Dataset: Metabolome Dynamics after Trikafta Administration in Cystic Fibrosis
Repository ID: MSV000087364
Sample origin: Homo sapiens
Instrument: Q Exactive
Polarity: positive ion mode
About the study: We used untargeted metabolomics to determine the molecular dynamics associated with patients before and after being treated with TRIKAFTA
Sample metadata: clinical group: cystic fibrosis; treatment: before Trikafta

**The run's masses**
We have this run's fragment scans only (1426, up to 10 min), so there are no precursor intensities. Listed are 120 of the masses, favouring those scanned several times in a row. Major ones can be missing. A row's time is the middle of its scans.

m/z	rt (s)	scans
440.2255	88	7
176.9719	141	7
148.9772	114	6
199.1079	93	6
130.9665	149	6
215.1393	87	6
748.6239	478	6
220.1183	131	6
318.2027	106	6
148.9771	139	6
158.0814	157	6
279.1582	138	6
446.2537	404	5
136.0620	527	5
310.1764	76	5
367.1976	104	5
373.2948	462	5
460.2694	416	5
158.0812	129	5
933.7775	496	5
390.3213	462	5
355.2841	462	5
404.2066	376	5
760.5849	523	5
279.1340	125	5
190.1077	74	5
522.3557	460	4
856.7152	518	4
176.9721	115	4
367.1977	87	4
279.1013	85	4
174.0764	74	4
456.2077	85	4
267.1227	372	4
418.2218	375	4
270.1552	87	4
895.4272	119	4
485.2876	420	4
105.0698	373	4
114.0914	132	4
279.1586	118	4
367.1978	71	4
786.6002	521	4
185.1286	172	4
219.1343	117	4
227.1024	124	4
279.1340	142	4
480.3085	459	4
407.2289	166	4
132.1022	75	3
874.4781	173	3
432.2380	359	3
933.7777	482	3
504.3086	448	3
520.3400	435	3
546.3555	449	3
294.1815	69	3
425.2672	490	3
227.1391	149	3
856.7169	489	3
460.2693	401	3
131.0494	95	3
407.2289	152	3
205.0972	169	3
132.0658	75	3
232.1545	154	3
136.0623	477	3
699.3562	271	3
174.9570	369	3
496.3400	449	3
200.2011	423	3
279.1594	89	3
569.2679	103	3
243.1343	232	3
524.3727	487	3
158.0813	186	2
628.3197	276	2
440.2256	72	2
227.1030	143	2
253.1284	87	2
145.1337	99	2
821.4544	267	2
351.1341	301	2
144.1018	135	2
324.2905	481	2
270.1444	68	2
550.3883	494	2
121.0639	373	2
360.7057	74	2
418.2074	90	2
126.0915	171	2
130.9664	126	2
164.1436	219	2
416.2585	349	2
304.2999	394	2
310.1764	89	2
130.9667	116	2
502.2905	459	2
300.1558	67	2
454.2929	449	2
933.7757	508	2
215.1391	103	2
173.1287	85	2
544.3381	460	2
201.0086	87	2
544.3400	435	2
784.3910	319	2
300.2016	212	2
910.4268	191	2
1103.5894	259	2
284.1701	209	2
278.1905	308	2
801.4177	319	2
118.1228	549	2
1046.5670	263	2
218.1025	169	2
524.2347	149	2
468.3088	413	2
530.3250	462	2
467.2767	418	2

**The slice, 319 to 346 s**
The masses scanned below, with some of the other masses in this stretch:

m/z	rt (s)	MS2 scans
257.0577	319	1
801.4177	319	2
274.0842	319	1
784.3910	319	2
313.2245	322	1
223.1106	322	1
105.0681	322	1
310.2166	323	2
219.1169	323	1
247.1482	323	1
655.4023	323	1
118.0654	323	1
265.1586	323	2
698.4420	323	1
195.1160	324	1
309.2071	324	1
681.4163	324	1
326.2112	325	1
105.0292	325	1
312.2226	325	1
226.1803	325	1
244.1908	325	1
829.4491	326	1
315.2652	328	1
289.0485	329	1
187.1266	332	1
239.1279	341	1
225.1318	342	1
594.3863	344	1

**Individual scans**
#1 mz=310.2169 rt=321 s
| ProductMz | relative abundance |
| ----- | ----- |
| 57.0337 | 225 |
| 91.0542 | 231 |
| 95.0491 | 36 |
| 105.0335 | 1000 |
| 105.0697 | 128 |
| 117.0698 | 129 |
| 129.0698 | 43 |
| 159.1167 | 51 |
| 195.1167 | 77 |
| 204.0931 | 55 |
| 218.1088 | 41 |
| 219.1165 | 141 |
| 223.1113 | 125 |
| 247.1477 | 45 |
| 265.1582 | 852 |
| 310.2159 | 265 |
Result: Putatively Methadone (C21H27NO, [M+H]+): CCC(=O)C(CC(C)N(C)C)(c1ccccc1)c1ccccc1 Stereochemistry is not determined. Compound class: Benzene and substituted derivatives.
Peak formulas, by exact mass: 57.0337 C3H5O+ | 91.0542 C7H7+ | 105.0335 C7H5O+ | 105.0697 C8H9+ | 117.0698 C9H9+ | 129.0698 C10H9+ | 159.1167 C12H15+ | 195.1167 C15H15+ | 223.1113 C16H15O+ (piece *C(C(=O)CC)(c1ccccc1)c1ccccc1) | 247.1477 C19H19+ | 265.1582 C19H21O+ (C2H7N lost) | 310.2159 precursor

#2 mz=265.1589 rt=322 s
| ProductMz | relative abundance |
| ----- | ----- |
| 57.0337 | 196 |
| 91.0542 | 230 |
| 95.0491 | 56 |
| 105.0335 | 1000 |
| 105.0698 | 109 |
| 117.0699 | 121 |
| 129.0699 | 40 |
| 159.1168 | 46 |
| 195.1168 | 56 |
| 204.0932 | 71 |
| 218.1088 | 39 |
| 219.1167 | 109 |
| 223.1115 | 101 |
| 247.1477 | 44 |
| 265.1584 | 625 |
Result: Composition C19H21O+; not identified further. Estimated probability 0.99.
Peak formulas, by exact mass: 57.0337 C3H5O+ | 91.0542 C7H7+ | 95.0491 C6H7O+ | 105.0335 C7H5O+ | 105.0698 C8H9+ | 117.0699 C9H9+ | 159.1168 C12H15+ | 195.1168 C15H15+ (C4H6O lost) | 219.1167 C17H15+ (C2H6O lost) | 223.1115 C16H15O+ (C3H6 lost) | 247.1477 C19H19+ (H2O lost) | 265.1584 precursor

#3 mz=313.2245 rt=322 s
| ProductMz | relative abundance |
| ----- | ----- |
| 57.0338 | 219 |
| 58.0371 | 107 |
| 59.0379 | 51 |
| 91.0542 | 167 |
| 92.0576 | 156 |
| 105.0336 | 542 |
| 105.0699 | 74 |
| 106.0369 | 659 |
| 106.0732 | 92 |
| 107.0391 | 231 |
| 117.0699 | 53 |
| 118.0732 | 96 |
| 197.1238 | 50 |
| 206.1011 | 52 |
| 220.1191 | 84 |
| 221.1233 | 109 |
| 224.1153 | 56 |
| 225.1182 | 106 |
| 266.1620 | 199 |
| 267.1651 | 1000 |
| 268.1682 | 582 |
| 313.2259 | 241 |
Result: By mass alone: 117.0699 C9H9+, 105.0699 C8H9+, 91.0542 C7H7+, 57.0338 C3H5O+. Often a marker: 91.0542 (benzyl or tropylium); isomers are possible.

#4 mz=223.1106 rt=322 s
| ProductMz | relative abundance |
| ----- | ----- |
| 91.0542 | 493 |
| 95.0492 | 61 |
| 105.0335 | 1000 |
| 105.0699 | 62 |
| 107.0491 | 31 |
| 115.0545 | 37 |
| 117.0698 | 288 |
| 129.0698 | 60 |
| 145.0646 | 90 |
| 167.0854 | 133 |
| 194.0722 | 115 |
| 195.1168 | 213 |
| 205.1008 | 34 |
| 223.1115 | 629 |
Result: Composition C16H15O+; not identified further. Estimated probability 1.00.
Peak formulas, by exact mass: 91.0542 C7H7+ | 95.0492 C6H7O+ | 105.0335 C7H5O+ | 105.0699 C8H9+ | 117.0698 C9H9+ | 129.0698 C10H9+ (C6H6O lost) | 145.0646 C10H9O+ (C6H6 lost) | 167.0854 C13H11+ (C3H4O lost) | 194.0722 C14H10O+• | 195.1168 C15H15+ (CO lost) | 223.1115 precursor

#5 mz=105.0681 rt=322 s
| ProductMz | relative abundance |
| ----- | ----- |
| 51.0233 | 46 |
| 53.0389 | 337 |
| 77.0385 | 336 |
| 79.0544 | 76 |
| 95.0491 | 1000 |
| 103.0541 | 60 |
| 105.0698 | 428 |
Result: By mass alone: 103.0541 C8H7+, 79.0544 C6H7+, 77.0385 C6H5+, 53.0389 C4H5+.

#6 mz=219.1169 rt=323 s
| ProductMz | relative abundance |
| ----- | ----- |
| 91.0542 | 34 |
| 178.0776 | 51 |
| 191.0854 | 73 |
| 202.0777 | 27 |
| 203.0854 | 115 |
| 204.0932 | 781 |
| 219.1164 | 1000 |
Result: Composition C17H15+; not identified further. Estimated probability 0.98.
Peak formulas, by exact mass: 91.0542 C7H7+ | 191.0854 C15H11+ (C2H4 lost) | 203.0854 C16H11+ (CH4 lost) | 204.0932 C16H12+• | 219.1164 precursor

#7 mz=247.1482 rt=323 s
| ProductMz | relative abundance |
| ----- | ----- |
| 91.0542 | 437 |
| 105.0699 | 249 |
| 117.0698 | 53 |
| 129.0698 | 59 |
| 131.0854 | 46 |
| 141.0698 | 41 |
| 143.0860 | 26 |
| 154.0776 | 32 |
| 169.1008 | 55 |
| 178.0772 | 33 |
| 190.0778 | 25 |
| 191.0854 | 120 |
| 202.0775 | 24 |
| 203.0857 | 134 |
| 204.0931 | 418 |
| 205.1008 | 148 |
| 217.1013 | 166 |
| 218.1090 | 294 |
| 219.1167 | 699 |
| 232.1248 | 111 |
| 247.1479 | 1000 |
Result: Composition C19H19+; not identified further. Estimated probability 0.96.
Peak formulas, by exact mass: 91.0542 C7H7+ | 105.0699 C8H9+ | 117.0698 C9H9+ | 129.0698 C10H9+ | 131.0854 C10H11+ | 141.0698 C11H9+ | 169.1008 C13H13+ (C6H6 lost) | 191.0854 C15H11+ (C4H8 lost) | 203.0857 C16H11+ (C3H8 lost) | 204.0931 C16H12+• | 205.1008 C16H13+ (C3H6 lost) | 217.1013 C17H13+ (C2H6 lost) | 218.1090 C17H14+• | 219.1167 C17H15+ (C2H4 lost) | 232.1248 C18H16+• | 247.1479 precursor

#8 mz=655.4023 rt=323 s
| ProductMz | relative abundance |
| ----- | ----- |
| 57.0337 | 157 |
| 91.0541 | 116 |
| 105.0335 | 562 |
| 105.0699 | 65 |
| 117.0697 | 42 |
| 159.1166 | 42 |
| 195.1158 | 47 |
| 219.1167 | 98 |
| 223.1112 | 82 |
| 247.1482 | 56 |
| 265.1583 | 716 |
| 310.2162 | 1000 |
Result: By mass alone: 105.0699 C8H9+, 91.0541 C7H7+, 57.0337 C3H5O+.

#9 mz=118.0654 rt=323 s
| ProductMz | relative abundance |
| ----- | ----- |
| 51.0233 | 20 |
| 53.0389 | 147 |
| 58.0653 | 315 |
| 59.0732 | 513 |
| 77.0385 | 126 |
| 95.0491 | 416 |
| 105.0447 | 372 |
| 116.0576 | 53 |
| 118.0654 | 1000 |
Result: Composition C8H8N+; not identified further.

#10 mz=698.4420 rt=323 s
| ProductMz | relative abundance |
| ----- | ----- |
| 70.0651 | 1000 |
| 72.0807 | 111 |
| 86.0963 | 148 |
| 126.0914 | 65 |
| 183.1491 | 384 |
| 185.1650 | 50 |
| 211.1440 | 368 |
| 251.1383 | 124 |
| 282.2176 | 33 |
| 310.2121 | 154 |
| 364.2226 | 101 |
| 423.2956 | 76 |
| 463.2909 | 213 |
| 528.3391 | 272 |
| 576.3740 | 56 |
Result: Ion C33H60N7O9+, likely [M+H]+ of C33H59N7O9; structure open. Estimated probability 0.88.
Peak formulas, by exact mass: 70.0651 C4H8N+ | 72.0807 C4H10N+ | 86.0963 C5H12N+ | 126.0914 C7H12NO+ | 183.1491 C10H19N2O+ | 185.1650 C10H21N2O+ | 211.1440 C11H19N2O2+ | 251.1383 C13H19N2O3+ | 310.2121 C16H28N3O3+ | 364.2226 C19H30N3O4+ | 528.3391 C25H46N5O7+

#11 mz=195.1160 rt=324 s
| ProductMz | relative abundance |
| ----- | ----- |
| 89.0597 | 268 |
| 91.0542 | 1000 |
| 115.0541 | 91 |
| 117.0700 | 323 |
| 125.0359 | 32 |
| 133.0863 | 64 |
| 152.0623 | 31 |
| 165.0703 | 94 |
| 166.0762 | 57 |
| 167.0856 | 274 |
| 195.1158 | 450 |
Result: Ion formula probably C15H15+. This spectrum alone may not be enough to confirm it. Estimated probability 0.58.
Peak formulas, by exact mass: 91.0542 C7H7+ | 115.0541 C9H7+ (C6H8 lost) | 117.0700 C9H9+ (C6H6 lost) | 165.0703 C13H9+ (C2H6 lost) | 167.0856 C13H11+ (C2H4 lost) | 195.1158 precursor

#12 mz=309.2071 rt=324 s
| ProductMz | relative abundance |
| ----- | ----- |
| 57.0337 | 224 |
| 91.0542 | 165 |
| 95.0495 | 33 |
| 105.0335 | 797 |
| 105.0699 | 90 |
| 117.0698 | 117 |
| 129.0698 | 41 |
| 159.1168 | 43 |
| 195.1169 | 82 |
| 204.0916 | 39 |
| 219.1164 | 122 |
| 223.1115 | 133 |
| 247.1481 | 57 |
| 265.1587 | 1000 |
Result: By mass alone: 117.0698 C9H9+, 105.0699 C8H9+, 91.0542 C7H7+, 57.0337 C3H5O+. Often a marker: 91.0542 (benzyl or tropylium); isomers are possible.

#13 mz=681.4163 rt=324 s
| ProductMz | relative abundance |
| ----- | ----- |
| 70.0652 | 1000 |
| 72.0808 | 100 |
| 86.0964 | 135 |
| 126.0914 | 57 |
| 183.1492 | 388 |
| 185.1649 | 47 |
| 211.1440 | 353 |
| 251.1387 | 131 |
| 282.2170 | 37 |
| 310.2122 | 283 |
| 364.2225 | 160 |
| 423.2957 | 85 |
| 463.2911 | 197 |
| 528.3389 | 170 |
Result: Ion C33H57N6O9+, likely [M+H]+ of C33H56N6O9; structure open. Estimated probability 0.94. Likely class: Carboxylic acids and derivatives.
Peak formulas, by exact mass: 70.0652 C4H8N+ | 72.0808 C4H10N+ | 86.0964 C5H12N+ | 126.0914 C7H12NO+ | 183.1492 C10H19N2O+ | 185.1649 C10H21N2O+ | 211.1440 C11H19N2O2+ | 251.1387 C13H19N2O3+ | 310.2122 C16H28N3O3+ | 364.2225 C19H30N3O4+ | 528.3389 C25H46N5O7+

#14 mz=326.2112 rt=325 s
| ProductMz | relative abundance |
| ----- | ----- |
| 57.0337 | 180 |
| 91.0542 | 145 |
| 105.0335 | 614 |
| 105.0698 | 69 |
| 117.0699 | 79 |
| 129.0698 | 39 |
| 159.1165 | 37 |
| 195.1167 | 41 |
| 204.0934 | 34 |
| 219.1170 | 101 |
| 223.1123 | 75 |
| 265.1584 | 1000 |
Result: Composition C21H28NO2+; not identified further. Estimated probability 0.98. Likely class: Benzene and substituted derivatives.
Peak formulas, by exact mass: 57.0337 C3H5O+ | 91.0542 C7H7+ | 105.0335 C7H5O+ | 105.0698 C8H9+ | 117.0699 C9H9+ | 195.1167 C15H15+ | 223.1123 C16H15O+ | 265.1584 C19H21O+ (C2H7NO lost)

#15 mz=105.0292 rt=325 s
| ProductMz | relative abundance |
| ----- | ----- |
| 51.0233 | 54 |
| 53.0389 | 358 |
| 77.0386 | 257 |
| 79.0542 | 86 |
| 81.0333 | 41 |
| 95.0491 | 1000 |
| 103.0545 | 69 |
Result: No annotation.

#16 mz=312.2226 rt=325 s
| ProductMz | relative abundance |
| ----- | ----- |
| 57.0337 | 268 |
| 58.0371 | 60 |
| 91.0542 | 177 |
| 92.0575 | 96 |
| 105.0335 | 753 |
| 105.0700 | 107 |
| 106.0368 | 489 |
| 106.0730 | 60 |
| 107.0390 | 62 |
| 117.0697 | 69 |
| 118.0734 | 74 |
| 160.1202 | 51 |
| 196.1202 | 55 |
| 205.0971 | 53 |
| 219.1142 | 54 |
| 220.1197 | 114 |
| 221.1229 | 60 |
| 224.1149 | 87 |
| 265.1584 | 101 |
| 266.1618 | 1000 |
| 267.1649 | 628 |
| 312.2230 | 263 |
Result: Composition C21H28NO+; not identified further. What was isolated is the M+2 isotope of that ion.

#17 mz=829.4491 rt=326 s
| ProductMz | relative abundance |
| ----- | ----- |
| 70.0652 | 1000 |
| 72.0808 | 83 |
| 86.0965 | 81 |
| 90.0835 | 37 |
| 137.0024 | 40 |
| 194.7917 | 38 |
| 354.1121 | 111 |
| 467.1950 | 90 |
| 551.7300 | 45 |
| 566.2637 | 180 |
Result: By mass alone: 86.0965 C5H12N+, 72.0808 C4H10N+, 70.0652 C4H8N+. Often a marker: 70.0652 (proline immonium); isomers are possible.

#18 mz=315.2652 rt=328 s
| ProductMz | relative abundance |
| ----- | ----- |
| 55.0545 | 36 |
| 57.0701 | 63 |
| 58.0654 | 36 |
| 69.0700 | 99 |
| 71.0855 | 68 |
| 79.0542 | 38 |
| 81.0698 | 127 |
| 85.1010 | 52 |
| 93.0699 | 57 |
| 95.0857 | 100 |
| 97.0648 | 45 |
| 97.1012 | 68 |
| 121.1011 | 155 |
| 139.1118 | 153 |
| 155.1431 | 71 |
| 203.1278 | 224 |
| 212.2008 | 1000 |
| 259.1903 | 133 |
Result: Tentatively 2-[3-(decanoylamino)propyl-dimethylazaniumyl]acetate, CCCCCCCCCC(=O)NCCC[N+](C)(C)CC(=O)[O-] (C17H34N2O3, [M+H]+). Estimated probability 0.54.
Peak formulas, by exact mass: 57.0701 C4H9+ | 69.0700 C5H9+ | 71.0855 C5H11+ | 81.0698 C6H9+ | 85.1010 C6H13+ | 93.0699 C7H9+ | 95.0857 C7H11+ | 97.0648 C6H9O+ | 97.1012 C7H13+ | 121.1011 C9H13+ | 139.1118 C9H15O+ | 155.1431 C10H19O+ | 212.2008 C13H26NO+
Candidates for C17H34N2O3 [M+H]+, with the chance of each: 0.54 2-[3-(decanoylamino)propyl-dimethylazaniumyl]acetate, CCCCCCCCCC(=O)NCCC[N+](C)(C)CC(=O)[O-] | 0.46 other

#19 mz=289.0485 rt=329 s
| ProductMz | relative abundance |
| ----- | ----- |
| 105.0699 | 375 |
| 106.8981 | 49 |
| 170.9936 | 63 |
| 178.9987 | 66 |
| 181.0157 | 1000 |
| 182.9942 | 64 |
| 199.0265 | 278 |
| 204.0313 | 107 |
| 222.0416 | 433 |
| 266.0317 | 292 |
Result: By mass alone: 105.0699 C8H9+. Ranked ion formulas (unconfirmed): C13H10ClN4O2+ 0.35.

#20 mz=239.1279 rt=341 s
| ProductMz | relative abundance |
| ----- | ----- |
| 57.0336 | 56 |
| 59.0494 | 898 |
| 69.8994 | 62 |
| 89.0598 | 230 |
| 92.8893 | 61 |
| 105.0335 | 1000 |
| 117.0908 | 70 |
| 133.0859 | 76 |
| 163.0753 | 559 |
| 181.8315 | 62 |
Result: Ion C13H19O4+, likely [M+H]+ of C13H18O4; structure open. Estimated probability 0.96.
Peak formulas, by exact mass: 57.0336 C3H5O+ | 59.0494 C3H7O+ | 89.0598 C4H9O2+ | 105.0335 C7H5O+ | 117.0908 C6H13O2+ | 133.0859 C6H13O3+ | 163.0753 C10H11O2+ (C3H8O2 lost)
Candidates for C13H18O4 [M+H]+, with the chance of each: 0.14 2-[2-(2-methoxyethoxy)ethoxy]-1-phenylethanone, COCCOCCOCC(=O)c1ccccc1 | 0.09 1-(2-hydroxypropoxy)propan-2-yl benzoate, CC(O)COCC(C)OC(=O)c1ccccc1 | 0.77 other

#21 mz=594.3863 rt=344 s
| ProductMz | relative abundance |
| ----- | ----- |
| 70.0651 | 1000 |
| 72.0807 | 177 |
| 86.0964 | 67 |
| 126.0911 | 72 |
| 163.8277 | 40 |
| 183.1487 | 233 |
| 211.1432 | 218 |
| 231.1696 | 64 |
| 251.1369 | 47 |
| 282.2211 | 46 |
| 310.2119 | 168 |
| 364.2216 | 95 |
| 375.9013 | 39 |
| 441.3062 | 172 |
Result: Ion formula probably C30H52N5O7+. Estimated probability 0.76.
Peak formulas, by exact mass: 70.0651 C4H8N+ | 72.0807 C4H10N+ | 86.0964 C5H12N+ | 126.0911 C7H12NO+ | 183.1487 C10H19N2O+ | 211.1432 C11H19N2O2+ | 231.1696 C11H23N2O3+ | 282.2211 C20H28N+ | 310.2119 C16H28N3O3+ | 364.2216 C19H30N3O4+ | 441.3062 C22H41N4O5+

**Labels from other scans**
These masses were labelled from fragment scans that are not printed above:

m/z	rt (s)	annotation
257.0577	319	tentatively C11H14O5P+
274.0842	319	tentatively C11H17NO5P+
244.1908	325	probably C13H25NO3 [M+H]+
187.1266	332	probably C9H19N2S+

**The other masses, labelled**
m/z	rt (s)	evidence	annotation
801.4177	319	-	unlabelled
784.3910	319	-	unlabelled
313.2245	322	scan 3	unlabelled
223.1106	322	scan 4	C16H15O+
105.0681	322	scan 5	unlabelled
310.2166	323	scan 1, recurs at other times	putatively Methadone, C21H27NO [M+H]+ (perhaps background, or a peak's tail)
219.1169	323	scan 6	C17H15+
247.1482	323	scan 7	C19H19+
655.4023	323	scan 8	unlabelled
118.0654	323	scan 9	probably C8H8N+
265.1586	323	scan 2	C19H21O+
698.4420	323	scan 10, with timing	probably [M+NH4]+ of the molecule that gives 681.4163 (C33H56N6O9)
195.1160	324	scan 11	tentatively C15H15+
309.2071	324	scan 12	unlabelled
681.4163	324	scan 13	probably C33H56N6O9 [M+H]+
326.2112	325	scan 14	C21H28NO2+
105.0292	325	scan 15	unlabelled
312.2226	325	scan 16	perhaps an isotope peak of C21H28NO+
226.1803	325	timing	probably [M+H-H2O]+ of the molecule that gives 244.1908 (C13H25NO3)
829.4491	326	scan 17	unlabelled
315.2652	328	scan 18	tentatively 2-[3-(decanoylamino)propyl-dimethylazaniumyl]acetate, C17H34N2O3 [M+H]+, usually a lab contaminant
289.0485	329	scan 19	unlabelled
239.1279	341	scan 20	probably C13H18O4 [M+H]+
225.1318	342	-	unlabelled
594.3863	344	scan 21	tentatively C30H52N5O7+

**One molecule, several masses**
- At 324 s, 2 masses probably come from one molecule, C33H56N6O9: 681.4163 [M+H]+ and 698.4420 [M+NH4]+.
- At 325 s, 2 masses probably come from one molecule, C13H25NO3: 244.1908 [M+H]+ and 226.1803 [M+H-H2O]+.